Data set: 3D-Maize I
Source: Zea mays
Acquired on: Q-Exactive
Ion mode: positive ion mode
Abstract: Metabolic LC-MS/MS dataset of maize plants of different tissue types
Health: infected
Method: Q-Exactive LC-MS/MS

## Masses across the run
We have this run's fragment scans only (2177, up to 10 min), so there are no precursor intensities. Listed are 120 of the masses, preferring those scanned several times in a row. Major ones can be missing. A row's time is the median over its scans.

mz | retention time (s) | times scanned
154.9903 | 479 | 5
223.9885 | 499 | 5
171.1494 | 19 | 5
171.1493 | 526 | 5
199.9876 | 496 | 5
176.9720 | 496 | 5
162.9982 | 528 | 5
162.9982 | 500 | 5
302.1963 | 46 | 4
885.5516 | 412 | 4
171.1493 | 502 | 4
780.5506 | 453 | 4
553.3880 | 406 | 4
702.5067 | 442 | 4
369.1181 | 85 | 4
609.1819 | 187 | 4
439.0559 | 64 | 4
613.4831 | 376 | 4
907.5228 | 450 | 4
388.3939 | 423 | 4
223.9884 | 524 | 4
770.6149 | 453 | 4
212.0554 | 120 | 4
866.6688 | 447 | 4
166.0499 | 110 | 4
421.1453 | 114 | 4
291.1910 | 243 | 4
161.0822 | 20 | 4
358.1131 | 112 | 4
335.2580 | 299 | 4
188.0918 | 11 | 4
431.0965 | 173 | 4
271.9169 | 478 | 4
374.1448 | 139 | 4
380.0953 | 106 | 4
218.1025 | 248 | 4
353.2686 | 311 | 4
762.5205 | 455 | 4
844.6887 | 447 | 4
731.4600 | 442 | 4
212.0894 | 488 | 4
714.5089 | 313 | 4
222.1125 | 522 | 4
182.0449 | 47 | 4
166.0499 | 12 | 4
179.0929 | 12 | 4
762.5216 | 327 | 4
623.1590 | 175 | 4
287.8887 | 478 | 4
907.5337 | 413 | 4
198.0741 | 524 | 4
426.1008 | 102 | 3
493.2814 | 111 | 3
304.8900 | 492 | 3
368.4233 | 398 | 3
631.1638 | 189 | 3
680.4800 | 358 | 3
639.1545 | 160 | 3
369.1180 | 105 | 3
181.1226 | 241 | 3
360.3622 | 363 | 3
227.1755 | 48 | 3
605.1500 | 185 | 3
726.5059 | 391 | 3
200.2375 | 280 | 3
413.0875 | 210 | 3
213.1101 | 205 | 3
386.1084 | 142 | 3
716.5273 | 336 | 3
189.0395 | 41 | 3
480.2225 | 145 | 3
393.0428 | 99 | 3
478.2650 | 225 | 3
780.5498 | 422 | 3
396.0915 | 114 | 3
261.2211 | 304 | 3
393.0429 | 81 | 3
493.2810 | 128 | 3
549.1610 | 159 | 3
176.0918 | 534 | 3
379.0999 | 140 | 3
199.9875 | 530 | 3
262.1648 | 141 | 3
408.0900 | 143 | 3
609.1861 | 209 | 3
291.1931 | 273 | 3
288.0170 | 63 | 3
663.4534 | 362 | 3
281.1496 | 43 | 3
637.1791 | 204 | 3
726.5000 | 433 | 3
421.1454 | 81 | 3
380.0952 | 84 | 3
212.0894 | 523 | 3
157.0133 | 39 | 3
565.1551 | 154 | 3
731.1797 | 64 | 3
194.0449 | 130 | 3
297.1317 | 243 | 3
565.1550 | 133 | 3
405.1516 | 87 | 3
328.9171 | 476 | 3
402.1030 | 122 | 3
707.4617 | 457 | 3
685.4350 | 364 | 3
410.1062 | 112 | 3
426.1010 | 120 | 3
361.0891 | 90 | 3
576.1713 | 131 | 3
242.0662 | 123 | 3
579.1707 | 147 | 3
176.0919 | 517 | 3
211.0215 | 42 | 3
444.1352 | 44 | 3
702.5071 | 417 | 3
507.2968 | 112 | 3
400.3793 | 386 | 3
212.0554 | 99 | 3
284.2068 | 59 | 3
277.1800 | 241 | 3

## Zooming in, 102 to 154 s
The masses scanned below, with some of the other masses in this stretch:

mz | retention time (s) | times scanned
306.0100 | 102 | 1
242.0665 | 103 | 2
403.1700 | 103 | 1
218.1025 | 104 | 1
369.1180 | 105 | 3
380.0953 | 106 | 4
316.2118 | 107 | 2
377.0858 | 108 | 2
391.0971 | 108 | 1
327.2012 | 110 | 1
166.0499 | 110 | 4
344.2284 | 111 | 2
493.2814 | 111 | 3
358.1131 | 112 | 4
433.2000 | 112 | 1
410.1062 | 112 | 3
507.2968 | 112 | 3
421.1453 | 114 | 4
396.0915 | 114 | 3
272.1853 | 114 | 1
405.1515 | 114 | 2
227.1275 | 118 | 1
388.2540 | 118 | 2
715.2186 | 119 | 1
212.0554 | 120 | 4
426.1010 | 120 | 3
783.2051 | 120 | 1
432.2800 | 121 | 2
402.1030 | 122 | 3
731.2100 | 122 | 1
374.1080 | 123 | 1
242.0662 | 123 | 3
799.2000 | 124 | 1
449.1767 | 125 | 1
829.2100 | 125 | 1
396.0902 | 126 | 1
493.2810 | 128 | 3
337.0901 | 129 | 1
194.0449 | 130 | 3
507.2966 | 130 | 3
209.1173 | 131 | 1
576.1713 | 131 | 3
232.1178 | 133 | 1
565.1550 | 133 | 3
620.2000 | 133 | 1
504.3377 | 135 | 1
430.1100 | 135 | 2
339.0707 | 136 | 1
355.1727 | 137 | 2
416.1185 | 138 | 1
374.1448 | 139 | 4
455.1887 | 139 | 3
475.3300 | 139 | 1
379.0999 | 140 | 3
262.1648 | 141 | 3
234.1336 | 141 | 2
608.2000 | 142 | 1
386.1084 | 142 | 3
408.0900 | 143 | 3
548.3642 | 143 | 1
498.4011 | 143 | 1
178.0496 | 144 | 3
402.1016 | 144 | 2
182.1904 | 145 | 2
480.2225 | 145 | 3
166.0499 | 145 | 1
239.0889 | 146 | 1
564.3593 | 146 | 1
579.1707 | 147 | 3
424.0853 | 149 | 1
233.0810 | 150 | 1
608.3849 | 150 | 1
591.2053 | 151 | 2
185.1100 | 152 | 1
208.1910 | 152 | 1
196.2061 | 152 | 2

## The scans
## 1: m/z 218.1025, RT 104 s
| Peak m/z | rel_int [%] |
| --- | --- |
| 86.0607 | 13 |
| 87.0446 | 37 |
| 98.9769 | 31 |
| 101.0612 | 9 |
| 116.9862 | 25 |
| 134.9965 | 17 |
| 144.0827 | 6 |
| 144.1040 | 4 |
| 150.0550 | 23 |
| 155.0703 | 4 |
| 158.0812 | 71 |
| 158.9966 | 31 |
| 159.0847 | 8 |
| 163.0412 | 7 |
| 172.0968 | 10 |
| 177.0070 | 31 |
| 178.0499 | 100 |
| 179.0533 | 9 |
Likely formula C9H15NO5 ([M+H]+, ion C9H16NO5+). Some main peaks are unassigned, so the spectrum may be mixed.

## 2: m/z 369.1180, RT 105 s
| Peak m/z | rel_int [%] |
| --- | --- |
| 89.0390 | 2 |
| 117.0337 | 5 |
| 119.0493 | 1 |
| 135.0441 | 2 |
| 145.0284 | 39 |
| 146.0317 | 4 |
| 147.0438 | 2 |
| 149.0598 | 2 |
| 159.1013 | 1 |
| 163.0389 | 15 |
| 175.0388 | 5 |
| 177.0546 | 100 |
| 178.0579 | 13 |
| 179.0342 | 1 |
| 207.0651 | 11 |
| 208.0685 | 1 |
[M+H]+ of C17H20O9; best candidate, uncertain: 3-O-Feruloylquinic acid, COc1cc(C=CC(=O)OC2CC(O)(C(=O)O)CC(O)C2O)ccc1O.
Structure candidates for C17H20O9 [M+H]+, most likely first:
  69% 3-O-Feruloylquinic acid, COc1cc(C=CC(=O)OC2CC(O)(C(=O)O)CC(O)C2O)ccc1O
  8% COc1ccc(C=CC(=O)OC2CC(O)(C(=O)O)CC(O)C2O)cc1O
  4% 4-Feruloylquinic acid, COc1cc(C=CC(=O)OC2C(O)CC(O)(C(=O)O)CC2O)ccc1O
  19% something else
Assigned peaks:
  117.0337 = C8H5O+
  145.0284 = C9H5O2+
  163.0389 = C9H7O3+
  175.0388 = C10H7O3+
  177.0546 = C10H9O3+
  207.0651 = C11H11O4+

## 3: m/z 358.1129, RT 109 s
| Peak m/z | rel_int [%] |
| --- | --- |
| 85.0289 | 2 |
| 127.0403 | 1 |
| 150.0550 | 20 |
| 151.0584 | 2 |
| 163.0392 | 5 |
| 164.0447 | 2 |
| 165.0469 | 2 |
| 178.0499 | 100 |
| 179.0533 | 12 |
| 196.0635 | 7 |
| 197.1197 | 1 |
[M+H]+ of C15H19NO9; probably HMBOA + O-Hex, COc1ccc2c(c1)OC(OC1OC(CO)C(O)C(O)C1O)C(=O)N2 or a near isomer.
Assigned peaks:
  150.0550 = C8H8NO2+
  163.0392 = C9H7O3+
  178.0499 = C9H8NO3+

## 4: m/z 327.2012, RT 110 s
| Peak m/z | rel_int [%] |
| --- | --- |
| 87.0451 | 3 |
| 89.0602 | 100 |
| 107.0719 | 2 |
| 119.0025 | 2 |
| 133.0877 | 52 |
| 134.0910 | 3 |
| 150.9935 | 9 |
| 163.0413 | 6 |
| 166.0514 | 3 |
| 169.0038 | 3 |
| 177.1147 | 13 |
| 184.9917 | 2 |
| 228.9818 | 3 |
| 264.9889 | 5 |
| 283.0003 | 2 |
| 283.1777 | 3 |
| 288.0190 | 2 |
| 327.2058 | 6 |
[M+H]+ of C14H30O8, probably heptaethylene glycol, OCCOCCOCCOCCOCCOCCOCCO. A better scan would help confirm this.
Structure candidates for C14H30O8 [M+H]+, most likely first:
  79% heptaethylene glycol, OCCOCCOCCOCCOCCOCCOCCO
  21% something else
Assigned peaks:
  89.0602 = C4H9O2+
  327.2058 = C14H31O8+ precursor

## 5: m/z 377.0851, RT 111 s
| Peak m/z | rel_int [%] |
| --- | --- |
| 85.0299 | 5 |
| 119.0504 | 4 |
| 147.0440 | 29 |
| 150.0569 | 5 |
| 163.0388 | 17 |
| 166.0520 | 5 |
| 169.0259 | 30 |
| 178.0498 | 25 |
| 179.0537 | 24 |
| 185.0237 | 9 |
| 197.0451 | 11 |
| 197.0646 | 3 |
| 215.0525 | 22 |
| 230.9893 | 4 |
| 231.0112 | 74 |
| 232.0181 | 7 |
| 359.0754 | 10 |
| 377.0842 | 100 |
[M+Na]+ of C16H18O9; best candidate, uncertain: Chlorogenic Acid, O=C(C=Cc1ccc(O)c(O)c1)OC1CC(O)(C(=O)O)CC(O)C1O. Class: Organooxygen compounds.
Structure candidates for C16H18O9 [M+Na]+, most likely first:
  60% Chlorogenic Acid, O=C(C=Cc1ccc(O)c(O)c1)OC1CC(O)(C(=O)O)CC(O)C1O
  9% Cryptochlorogenic acid, O=C(C=Cc1ccc(O)c(O)c1)OC1C(O)CC(O)(C(=O)O)CC1O
  3% 1-Caffeoylquinic acid, O=C(C=Cc1ccc(O)c(O)c1)OC1(C(=O)O)CC(O)C(O)C(O)C1
  28% something else
Assigned peaks:
  147.0440 = C9H7O2+
  163.0388 = C9H7O3+
  169.0259 = C9H6NaO2+
  197.0451 = C9H9O5+
  215.0525 = C7H12NaO6+
  231.0112 = C6H8NaO8+
  359.0754 = C16H16NaO8+ (H2O lost)
  377.0842 = C16H18NaO9+ precursor

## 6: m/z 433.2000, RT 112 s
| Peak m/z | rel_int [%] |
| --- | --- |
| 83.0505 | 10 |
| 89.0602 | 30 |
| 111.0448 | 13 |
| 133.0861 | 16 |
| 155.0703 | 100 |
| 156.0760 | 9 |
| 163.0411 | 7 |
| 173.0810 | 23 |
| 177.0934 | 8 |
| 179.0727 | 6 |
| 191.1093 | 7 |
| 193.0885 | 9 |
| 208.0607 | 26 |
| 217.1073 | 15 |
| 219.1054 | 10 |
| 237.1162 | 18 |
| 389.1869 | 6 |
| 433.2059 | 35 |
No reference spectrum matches. No formula scored well. Fragments with one fitting formula: 133.0861 C6H13O3+, 111.0448 C6H7O2+, 89.0602 C4H9O2+. Possible markers: 133.0861 (polyethylene glycol unit), 89.0602 (polyethylene glycol unit).

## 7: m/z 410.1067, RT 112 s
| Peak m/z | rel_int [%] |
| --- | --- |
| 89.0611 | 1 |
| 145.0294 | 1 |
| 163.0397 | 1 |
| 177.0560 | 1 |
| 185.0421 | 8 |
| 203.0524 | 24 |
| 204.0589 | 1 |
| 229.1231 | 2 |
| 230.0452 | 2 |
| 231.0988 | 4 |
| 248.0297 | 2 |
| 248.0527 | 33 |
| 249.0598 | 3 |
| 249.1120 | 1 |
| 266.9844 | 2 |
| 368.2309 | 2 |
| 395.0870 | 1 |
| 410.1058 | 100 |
Tentative composition C16H21NNaO10+. May be an in-source fragment.
Assigned peaks:
  185.0421 = C6H10NaO5+
  203.0524 = C6H12NaO6+
  229.1231 = C15H17O2+
  231.0988 = C12H16NaO3+
  248.0527 = C10H11NNaO5+
  410.1058 = C16H21NNaO10+ precursor

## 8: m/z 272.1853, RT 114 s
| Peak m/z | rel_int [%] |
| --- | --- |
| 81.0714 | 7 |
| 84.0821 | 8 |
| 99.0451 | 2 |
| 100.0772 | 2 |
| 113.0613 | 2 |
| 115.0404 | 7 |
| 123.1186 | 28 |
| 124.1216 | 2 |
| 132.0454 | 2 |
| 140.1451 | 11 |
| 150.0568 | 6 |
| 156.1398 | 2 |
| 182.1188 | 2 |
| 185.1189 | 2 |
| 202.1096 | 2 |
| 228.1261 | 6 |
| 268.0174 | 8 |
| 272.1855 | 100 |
Tentative composition C14H26NO4+.

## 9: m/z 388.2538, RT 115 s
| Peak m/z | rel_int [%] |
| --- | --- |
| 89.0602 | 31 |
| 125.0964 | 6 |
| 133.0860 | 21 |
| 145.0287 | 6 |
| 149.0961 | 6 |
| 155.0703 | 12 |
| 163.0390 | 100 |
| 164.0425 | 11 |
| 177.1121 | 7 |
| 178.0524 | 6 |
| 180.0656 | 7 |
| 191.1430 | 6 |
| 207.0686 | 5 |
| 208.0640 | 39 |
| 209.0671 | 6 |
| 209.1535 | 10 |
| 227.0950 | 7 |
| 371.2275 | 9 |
[M+NH4]+ of C16H34O9; best candidate, uncertain: Octaethylene glycol, OCCOCCOCCOCCOCCOCCOCCOCCO.
Structure candidates for C16H34O9 [M+NH4]+, most likely first:
  59% Octaethylene glycol, OCCOCCOCCOCCOCCOCCOCCOCCO
  41% something else
Assigned peaks:
  89.0602 = C4H9O2+
  125.0964 = C8H13O+
  133.0860 = C6H13O3+
  145.0287 = C9H5O2+
  149.0961 = C10H13O+
  155.0703 = C8H11O3+
  163.0390 = C9H7O3+
  177.1121 = C8H17O4+
  180.0656 = C9H10NO3+
  191.1430 = C13H19O+
  209.1535 = C13H21O2+
  371.2275 = C16H35O9+ (NH3 lost)

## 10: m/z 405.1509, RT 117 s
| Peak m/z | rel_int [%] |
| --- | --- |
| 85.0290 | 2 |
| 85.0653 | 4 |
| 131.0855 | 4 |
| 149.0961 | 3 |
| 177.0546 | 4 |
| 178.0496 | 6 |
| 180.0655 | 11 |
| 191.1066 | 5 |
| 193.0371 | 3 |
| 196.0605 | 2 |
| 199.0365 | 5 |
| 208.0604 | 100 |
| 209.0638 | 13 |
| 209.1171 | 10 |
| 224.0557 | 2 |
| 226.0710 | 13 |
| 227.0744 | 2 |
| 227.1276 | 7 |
Tentative composition C16H25N2O10+.
Structure candidates for C16H21NO10 [M+NH4]+, most likely first:
  38% COc1ccc2c(c1OC)OC(OC1OC(CO)C(O)C(O)C1O)C(=O)N2
  5% CON1C(=O)C(OC2OC(CO)C(O)C(O)C2O)Oc2cc(CO)ccc21
  57% something else
Assigned peaks:
  178.0496 = C9H8NO3+
  180.0655 = C9H10NO3+
  191.1066 = C12H15O2+
  208.0604 = C10H10NO4+
  209.1171 = C12H17O3+
  226.0710 = C10H12NO5+
  227.1276 = C12H19O4+

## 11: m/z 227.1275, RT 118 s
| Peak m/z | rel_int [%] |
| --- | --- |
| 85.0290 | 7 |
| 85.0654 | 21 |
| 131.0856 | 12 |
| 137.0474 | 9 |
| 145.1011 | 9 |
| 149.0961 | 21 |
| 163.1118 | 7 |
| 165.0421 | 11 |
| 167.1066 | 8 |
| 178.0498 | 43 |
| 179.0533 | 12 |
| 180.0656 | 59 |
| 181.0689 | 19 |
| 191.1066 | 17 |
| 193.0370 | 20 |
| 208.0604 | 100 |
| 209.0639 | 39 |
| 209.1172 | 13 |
Likely formula C12H18O4 ([M+H]+, ion C12H19O4+). Some main peaks are unassigned, so the spectrum may be mixed.

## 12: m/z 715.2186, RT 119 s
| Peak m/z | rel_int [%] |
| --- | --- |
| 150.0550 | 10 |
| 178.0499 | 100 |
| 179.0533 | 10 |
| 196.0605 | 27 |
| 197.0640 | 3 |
Tentative composition C30H39N2O18+.
Assigned peaks:
  150.0550 = C8H8NO2+
  178.0499 = C9H8NO3+
  196.0605 = C9H10NO4+

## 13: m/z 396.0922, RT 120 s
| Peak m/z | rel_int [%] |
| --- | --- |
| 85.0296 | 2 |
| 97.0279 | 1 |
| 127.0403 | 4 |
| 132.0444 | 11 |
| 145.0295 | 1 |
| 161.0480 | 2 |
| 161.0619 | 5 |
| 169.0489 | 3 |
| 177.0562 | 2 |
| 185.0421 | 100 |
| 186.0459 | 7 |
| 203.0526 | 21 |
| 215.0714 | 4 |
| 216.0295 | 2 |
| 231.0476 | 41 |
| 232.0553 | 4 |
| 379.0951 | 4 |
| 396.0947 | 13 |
[M+Na]+ of C15H19NO10; probably DIMBOA + O-Hex, COc1ccc2c(c1)OC(OC1OC(CO)C(O)C(O)C1O)C(=O)N2O or a near isomer.
Assigned peaks:
  132.0444 = C8H6NO+
  185.0421 = C6H10NaO5+
  203.0526 = C6H12NaO6+
  215.0714 = C13H11O3+
  231.0476 = C7H12NaO7+
  396.0947 = C15H19NNaO10+ precursor

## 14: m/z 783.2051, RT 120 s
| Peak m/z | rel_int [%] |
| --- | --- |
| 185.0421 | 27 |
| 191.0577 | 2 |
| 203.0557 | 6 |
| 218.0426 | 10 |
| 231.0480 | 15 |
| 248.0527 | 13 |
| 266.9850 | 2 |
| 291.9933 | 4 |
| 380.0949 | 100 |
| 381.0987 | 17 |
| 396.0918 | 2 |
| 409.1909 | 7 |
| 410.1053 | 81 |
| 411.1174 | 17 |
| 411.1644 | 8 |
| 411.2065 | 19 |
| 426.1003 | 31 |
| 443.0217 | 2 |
Tentative composition C31H40N2NaO20+. Another ion of the same compound would help confirm this.
Assigned peaks:
  185.0421 = C6H10NaO5+
  203.0557 = C8H11O6+
  218.0426 = C9H9NNaO4+
  231.0480 = C7H12NaO7+
  248.0527 = C10H11NNaO5+
  291.9933 = C8H6NO11+
  380.0949 = C15H19NNaO9+
  410.1053 = C16H21NNaO10+
  411.1174 = C19H20N2NaO7+
  426.1003 = C16H21NNaO11+

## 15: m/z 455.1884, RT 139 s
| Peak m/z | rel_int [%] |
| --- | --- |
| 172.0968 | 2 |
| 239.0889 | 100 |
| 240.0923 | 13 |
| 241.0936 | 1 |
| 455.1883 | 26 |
Reads as metal adduct ion.

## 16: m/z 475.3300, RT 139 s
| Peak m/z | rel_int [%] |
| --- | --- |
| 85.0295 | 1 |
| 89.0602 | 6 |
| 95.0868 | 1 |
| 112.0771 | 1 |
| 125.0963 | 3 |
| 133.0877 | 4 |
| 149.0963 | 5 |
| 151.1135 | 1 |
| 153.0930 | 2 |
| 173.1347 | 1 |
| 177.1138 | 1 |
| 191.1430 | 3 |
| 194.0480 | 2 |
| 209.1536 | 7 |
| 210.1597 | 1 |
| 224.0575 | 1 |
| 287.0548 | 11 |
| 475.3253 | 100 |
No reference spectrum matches. No formula scored well. Fragments with one fitting formula: 149.0963 C10H13O+, 125.0963 C8H13O+, 89.0602 C4H9O2+. Possible markers: 89.0602 (polyethylene glycol unit).

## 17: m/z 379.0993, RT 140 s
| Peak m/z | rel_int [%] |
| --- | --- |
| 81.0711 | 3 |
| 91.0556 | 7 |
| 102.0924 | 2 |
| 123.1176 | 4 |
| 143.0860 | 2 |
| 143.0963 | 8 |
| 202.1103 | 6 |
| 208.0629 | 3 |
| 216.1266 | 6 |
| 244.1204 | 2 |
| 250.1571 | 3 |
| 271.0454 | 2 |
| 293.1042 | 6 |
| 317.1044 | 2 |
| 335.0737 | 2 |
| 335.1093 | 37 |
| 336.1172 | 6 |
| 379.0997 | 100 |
The ion is C16H20NaO9+. Another ion of the same compound would help confirm this.

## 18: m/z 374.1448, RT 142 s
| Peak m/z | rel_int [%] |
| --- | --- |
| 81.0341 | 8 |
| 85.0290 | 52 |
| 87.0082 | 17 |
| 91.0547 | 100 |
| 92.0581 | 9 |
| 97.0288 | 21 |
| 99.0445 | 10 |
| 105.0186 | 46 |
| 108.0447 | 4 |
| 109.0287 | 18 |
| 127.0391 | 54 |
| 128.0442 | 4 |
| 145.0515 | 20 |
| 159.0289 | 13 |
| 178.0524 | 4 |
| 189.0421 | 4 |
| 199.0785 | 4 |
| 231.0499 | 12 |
Tentatively O=C(O)CC(=O)OCC1OC(OCc2ccccc2)C(O)C(O)C1O or a related isomer (C16H20O9, [M+NH4]+).
Assigned peaks:
  81.0341 = C5H5O+
  85.0290 = C4H5O2+
  87.0082 = C3H3O3+
  91.0547 = C7H7+
  97.0288 = C5H5O2+
  99.0445 = C5H7O2+
  105.0186 = C3H5O4+
  109.0287 = C6H5O2+
  127.0391 = C6H7O3+
  159.0289 = C6H7O5+
  231.0499 = C9H11O7+

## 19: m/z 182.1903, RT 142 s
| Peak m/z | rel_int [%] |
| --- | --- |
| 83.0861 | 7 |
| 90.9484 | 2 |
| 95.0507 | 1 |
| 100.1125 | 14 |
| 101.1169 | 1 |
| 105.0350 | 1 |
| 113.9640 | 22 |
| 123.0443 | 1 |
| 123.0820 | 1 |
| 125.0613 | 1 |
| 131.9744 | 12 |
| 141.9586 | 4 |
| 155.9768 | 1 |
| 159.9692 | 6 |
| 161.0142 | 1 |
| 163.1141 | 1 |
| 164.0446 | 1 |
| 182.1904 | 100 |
The ion is C12H24N+.

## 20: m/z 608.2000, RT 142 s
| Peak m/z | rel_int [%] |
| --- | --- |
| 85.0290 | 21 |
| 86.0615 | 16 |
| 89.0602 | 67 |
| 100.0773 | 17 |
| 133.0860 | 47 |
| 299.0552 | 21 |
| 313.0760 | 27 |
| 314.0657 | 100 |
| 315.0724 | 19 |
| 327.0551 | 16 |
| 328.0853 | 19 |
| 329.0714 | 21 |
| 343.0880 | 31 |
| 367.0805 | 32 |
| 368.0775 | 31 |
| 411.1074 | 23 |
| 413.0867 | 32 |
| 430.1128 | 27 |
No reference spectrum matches. Tentative formulas, best first: C28H34NO14+ 0.28. Fragments with one fitting formula: 133.0860 C6H13O3+, 89.0602 C4H9O2+, 85.0290 C4H5O2+. Possible markers: 133.0860 (polyethylene glycol unit), 89.0602 (polyethylene glycol unit).

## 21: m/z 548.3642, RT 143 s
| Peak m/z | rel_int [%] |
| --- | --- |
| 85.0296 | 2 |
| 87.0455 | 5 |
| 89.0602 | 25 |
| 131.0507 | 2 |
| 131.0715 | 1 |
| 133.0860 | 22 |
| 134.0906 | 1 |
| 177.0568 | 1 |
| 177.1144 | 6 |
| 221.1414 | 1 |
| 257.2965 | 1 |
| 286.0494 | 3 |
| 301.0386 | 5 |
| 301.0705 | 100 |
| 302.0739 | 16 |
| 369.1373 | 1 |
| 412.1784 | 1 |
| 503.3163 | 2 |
Tentative composition C24H54NO12+.

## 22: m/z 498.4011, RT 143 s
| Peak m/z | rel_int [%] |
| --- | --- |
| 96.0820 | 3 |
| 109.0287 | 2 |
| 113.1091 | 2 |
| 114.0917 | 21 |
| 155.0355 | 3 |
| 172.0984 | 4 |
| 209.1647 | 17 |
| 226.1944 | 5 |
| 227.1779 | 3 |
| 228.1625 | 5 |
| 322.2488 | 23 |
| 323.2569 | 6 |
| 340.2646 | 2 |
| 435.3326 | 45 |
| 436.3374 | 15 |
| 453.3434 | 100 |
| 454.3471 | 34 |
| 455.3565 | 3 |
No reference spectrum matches. No formula scored well. Precursor loses C2H7N to 453.3434. Fragments with one fitting formula: 114.0917 C6H12NO+.

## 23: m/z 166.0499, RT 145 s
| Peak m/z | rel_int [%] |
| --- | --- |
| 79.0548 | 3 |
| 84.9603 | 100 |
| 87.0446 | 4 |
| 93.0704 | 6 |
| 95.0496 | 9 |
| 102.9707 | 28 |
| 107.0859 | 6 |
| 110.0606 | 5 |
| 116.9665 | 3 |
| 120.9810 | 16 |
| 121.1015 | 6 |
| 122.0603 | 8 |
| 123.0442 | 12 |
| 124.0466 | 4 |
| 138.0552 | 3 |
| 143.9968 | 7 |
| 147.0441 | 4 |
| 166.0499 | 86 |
Likely calcium adduct ion: CaC2H12N3O3+.

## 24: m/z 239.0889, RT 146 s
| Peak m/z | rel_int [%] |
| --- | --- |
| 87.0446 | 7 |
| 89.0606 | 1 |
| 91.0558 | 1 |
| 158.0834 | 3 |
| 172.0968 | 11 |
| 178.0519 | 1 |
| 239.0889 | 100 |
Tentative composition C10H16NaO5+. Another ion of the same compound would help confirm this.

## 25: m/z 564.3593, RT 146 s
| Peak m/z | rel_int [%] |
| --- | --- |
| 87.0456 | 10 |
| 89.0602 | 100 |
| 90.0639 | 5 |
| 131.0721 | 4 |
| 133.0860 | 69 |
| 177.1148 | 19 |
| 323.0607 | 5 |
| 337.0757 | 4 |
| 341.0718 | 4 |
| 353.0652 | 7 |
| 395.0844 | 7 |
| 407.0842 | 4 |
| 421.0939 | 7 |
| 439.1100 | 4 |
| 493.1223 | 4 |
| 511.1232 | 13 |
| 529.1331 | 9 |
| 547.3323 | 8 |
[M+NH4]+ of C24H50O13, probably dodecaethylene glycol, OCCOCCOCCOCCOCCOCCOCCOCCOCCOCCOCCOCCO. A better scan would help confirm this.
Structure candidates for C24H50O13 [M+NH4]+, most likely first:
  77% dodecaethylene glycol, OCCOCCOCCOCCOCCOCCOCCOCCOCCOCCOCCOCCO
  7% COC(COCCOCCOCCOCCOCCOCCOCCOCCOCCOCCO)OC
  5% OCCOCCOCCOCCOCCOCCCCOCCOCCOCCOCCOCCOO
  11% something else
Assigned peaks:
  89.0602 = C4H9O2+
  133.0860 = C6H13O3+
  177.1148 = C11H15NO+•
  547.3323 = C24H51O13+ (NH3 lost)

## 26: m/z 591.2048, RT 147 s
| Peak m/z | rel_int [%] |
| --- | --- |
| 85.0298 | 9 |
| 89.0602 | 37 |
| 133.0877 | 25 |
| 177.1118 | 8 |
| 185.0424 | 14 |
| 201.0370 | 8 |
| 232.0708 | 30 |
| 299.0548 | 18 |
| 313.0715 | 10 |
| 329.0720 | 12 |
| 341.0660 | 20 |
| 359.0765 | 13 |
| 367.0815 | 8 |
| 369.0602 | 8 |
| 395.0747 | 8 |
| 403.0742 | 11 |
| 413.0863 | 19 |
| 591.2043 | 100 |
Tentatively Guaiacylglycerol beta-sinapyl ether 7-O-glucoside, COc1cc(C(OC2OC(CO)C(O)C(O)C2O)C(CO)Oc2c(OC)cc(C=CCO)cc2OC)ccc1O or a related isomer (C27H36O13, [M+Na]+).
Structure candidates for C27H36O13 [M+Na]+, most likely first:
  6% Citrusin B, COc1cc(C(O)C(CO)Oc2c(OC)cc(C=CCO)cc2OC)ccc1OC1OC(CO)C(O)C(O)C1O
  6% Guaiacylglycerol beta-sinapyl ether 7-O-glucoside, COc1cc(C(OC2OC(CO)C(O)C(O)C2O)C(CO)Oc2c(OC)cc(C=CCO)cc2OC)ccc1O
  4% COc1cc(C(O)C(COC2OC(CO)C(O)C(O)C2O)Oc2c(OC)cc(C=CCO)cc2OC)ccc1O
  84% something else
Assigned peaks:
  89.0602 = C4H9O2+
  177.1118 = C8H17O4+
  185.0424 = C6H10NaO5+
  201.0370 = C6H10NaO6+
  232.0708 = C11H13NaO4+•
  299.0548 = C16H11O6+
  313.0715 = C17H13O6+
  329.0720 = C10H17O12+
  359.0765 = C18H15O8+
  369.0602 = C17H14NaO8+
  413.0863 = C19H18NaO9+
  591.2043 = C27H36NaO13+ precursor

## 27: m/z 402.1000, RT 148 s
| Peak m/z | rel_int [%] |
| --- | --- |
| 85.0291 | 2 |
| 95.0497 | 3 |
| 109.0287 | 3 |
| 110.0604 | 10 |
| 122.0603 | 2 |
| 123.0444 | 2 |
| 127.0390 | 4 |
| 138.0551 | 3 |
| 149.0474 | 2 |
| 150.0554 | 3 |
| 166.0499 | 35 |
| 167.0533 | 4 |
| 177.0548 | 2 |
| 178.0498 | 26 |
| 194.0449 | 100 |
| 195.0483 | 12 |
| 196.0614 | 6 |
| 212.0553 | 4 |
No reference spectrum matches. Tentative formulas, best first: C20H20NO6S+ 0.69. The first would be C20H19NO6S as [M+H]+. If C20H20NO6S+: assigned ions: 196.0614 C9H10NO4+, 194.0449 C9H8NO4+, 178.0498 C9H8NO3+, 166.0499 C8H8NO3+, 110.0604 C6H8NO+.

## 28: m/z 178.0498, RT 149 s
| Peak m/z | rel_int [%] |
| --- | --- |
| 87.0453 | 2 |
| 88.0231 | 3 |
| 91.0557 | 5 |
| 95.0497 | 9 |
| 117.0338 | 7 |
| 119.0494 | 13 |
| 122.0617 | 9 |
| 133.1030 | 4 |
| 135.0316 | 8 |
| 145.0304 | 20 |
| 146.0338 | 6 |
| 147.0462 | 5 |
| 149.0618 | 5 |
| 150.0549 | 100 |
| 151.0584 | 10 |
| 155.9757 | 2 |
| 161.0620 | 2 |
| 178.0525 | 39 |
Likely formula C9H7NO3 ([M+H]+, ion C9H8NO3+). A better scan would help confirm this.
Assigned peaks:
  95.0497 = C6H7O+ (C3HNO2 lost)
  117.0338 = C8H5O+ (CH3NO2 lost)
  119.0494 = C8H7O+ (CHNO2 lost)
  150.0549 = C8H8NO2+ (CO lost)

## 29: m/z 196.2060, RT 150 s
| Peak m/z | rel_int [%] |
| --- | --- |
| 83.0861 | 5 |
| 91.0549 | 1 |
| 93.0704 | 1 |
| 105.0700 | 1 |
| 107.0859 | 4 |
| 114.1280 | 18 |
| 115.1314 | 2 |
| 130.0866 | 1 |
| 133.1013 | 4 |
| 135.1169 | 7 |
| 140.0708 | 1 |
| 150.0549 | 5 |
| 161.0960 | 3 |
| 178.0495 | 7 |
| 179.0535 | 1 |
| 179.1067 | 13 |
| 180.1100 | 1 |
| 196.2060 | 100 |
[M+H]+ of C13H25N; best candidate, uncertain: N,N-Dicyclohexylmethylamine, CN(C1CCCCC1)C1CCCCC1.

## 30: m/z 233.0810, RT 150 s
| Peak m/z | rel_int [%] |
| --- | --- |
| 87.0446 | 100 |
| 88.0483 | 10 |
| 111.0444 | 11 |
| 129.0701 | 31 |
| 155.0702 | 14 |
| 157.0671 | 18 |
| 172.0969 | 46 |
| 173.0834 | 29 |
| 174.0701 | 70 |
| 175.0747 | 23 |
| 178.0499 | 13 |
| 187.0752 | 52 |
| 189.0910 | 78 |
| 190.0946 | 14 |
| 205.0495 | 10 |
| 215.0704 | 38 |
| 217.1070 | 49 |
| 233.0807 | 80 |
Likely formula C13H12O4 ([M+H]+, ion C13H13O4+).
Assigned peaks:
  87.0446 = C4H7O2+
  111.0444 = C6H7O2+
  129.0701 = C10H9+
  187.0752 = C12H11O2+ (CH2O2 lost)
  189.0910 = C12H13O2+ (CO2 lost)
  205.0495 = C11H9O4+ (C2H4 lost)
  215.0704 = C13H11O3+ (H2O lost)
  233.0807 = C13H13O4+ precursor

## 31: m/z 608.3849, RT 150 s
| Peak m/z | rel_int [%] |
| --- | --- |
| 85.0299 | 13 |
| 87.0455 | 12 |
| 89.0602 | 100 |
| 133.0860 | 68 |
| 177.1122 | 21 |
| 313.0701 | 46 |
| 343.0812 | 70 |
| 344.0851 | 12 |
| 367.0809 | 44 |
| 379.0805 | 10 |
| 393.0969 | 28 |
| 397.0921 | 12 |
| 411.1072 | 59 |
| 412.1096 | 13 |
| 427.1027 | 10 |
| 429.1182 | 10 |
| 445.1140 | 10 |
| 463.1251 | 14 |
[M+NH4]+ of C26H54O14, probably HO-PEG13-OH, OCCOCCOCCOCCOCCOCCOCCOCCOCCOCCOCCOCCOCCO. Some main peaks are unassigned, so the spectrum may be mixed.

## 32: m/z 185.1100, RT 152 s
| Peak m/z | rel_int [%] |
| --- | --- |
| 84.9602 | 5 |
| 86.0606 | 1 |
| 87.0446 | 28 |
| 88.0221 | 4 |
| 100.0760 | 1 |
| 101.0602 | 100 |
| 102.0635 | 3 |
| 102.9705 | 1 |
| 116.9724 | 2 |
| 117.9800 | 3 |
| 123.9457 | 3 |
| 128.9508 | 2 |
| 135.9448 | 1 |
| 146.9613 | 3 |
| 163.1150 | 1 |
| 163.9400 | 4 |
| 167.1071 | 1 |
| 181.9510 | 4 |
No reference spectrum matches. No formula scored well.

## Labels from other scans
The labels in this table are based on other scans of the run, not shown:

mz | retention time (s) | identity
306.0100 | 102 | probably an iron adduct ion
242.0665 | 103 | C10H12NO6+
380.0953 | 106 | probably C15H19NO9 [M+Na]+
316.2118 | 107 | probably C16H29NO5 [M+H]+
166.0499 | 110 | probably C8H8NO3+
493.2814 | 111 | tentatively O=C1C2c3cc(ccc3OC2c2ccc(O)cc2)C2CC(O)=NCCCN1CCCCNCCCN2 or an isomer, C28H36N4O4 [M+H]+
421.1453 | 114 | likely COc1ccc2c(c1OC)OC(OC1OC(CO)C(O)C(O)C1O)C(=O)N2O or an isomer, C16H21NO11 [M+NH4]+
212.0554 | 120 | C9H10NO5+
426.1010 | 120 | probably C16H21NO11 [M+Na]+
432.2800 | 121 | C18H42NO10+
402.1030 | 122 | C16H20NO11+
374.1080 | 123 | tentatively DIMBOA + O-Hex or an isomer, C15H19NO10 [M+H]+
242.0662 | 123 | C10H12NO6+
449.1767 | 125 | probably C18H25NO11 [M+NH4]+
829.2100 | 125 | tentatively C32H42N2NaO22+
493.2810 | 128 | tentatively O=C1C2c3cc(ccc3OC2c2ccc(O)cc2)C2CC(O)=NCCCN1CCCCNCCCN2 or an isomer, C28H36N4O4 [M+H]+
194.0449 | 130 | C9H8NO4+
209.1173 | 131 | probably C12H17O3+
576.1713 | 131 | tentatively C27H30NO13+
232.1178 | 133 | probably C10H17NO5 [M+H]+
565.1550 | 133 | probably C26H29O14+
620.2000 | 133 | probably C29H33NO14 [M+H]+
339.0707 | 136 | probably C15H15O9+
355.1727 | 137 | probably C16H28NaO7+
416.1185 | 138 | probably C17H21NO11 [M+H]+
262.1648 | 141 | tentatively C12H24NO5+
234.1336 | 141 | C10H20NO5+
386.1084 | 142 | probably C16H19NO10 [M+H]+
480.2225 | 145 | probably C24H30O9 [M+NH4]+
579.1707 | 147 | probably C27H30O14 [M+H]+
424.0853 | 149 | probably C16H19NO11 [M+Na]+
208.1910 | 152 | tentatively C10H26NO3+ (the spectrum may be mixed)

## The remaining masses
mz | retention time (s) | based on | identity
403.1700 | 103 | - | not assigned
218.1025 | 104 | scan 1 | probably C9H15NO5 [M+H]+ (the spectrum may be mixed)
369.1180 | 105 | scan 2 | tentatively 3-O-Feruloylquinic acid, C17H20O9 [M+H]+
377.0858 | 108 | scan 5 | tentatively Chlorogenic Acid, C16H18O9 [M+Na]+
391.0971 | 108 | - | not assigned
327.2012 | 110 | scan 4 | likely heptaethylene glycol, C14H30O8 [M+H]+, usually a lab contaminant
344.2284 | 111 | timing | probably [M+NH4]+ of the molecule that gives 327.2012 (likely heptaethylene glycol), usually a lab contaminant
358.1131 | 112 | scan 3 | likely HMBOA + O-Hex or an isomer, C15H19NO9 [M+H]+
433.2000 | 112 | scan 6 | not assigned
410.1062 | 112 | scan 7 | tentatively C16H21NNaO10+
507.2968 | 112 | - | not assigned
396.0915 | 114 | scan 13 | likely DIMBOA + O-Hex or an isomer, C15H19NO10 [M+Na]+
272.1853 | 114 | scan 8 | tentatively C14H26NO4+
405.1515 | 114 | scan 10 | tentatively C16H25N2O10+
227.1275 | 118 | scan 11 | probably C12H18O4 [M+H]+ (the spectrum may be mixed)
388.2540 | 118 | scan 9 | tentatively Octaethylene glycol, C16H34O9 [M+NH4]+, usually a lab contaminant
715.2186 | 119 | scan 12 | tentatively C30H39N2O18+
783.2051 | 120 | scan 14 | tentatively C31H40N2NaO20+
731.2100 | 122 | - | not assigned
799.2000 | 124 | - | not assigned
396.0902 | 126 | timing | probably [M+Na]+ of the molecule that gives 374.1080 (tentatively DIMBOA + O-Hex or an isomer)
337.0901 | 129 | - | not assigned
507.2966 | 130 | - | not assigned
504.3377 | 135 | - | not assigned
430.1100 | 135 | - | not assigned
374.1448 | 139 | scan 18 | tentatively O=C(O)CC(=O)OCC1OC(OCc2ccccc2)C(O)C(O)C1O or an isomer, C16H20O9 [M+NH4]+
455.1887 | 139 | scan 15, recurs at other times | probably a metal adduct ion (perhaps background, or a peak's tail)
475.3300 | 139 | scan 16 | not assigned
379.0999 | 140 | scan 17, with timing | probably [M+Na]+ of the molecule that gives 374.1448 (tentatively O=C(O)CC(=O)OCC1OC(OCc2ccccc2)C(O)C(O)C1O or an isomer)
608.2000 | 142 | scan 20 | not assigned
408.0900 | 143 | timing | probably [M+Na]+ of the molecule that gives 386.1084 (C16H19NO10)
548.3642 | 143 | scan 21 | tentatively C24H54NO12+
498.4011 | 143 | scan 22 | not assigned
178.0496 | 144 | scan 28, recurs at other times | probably C9H7NO3 [M+H]+ (perhaps background, or a peak's tail)
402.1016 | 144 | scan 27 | not assigned
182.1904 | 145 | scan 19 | probably C12H24N+
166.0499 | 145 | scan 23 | probably a calcium adduct ion
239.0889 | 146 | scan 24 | tentatively C10H16NaO5+
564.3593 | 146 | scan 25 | likely dodecaethylene glycol, C24H50O13 [M+NH4]+, usually a lab contaminant
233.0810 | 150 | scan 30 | probably C13H12O4 [M+H]+
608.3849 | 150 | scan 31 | likely HO-PEG13-OH, C26H54O14 [M+NH4]+ (the spectrum may be mixed), usually a lab contaminant
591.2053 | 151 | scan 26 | tentatively Guaiacylglycerol beta-sinapyl ether 7-O-glucoside or an isomer, C27H36O13 [M+Na]+
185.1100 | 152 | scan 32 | not assigned
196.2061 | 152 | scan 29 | tentatively N,N-Dicyclohexylmethylamine, C13H25N [M+H]+, usually a lab contaminant

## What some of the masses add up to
- At 110 s, 2 masses probably come from one molecule, likely heptaethylene glycol (C14H30O8), usually a lab contaminant: 327.2012 [M+H]+ and 344.2284 [M+NH4]+.
- At 123 s, 2 masses probably come from one molecule, tentatively DIMBOA + O-Hex or an isomer (C15H19NO10): 374.1080 [M+H]+ and 396.0902 [M+Na]+.
- At 139 s, 2 masses probably come from one molecule, tentatively O=C(O)CC(=O)OCC1OC(OCc2ccccc2)C(O)C(O)C1O or an isomer (C16H20O9): 374.1448 [M+NH4]+ and 379.0999 [M+Na]+.
- At 142 s, 2 masses probably come from one molecule, C16H19NO10: 386.1084 [M+H]+ and 408.0900 [M+Na]+.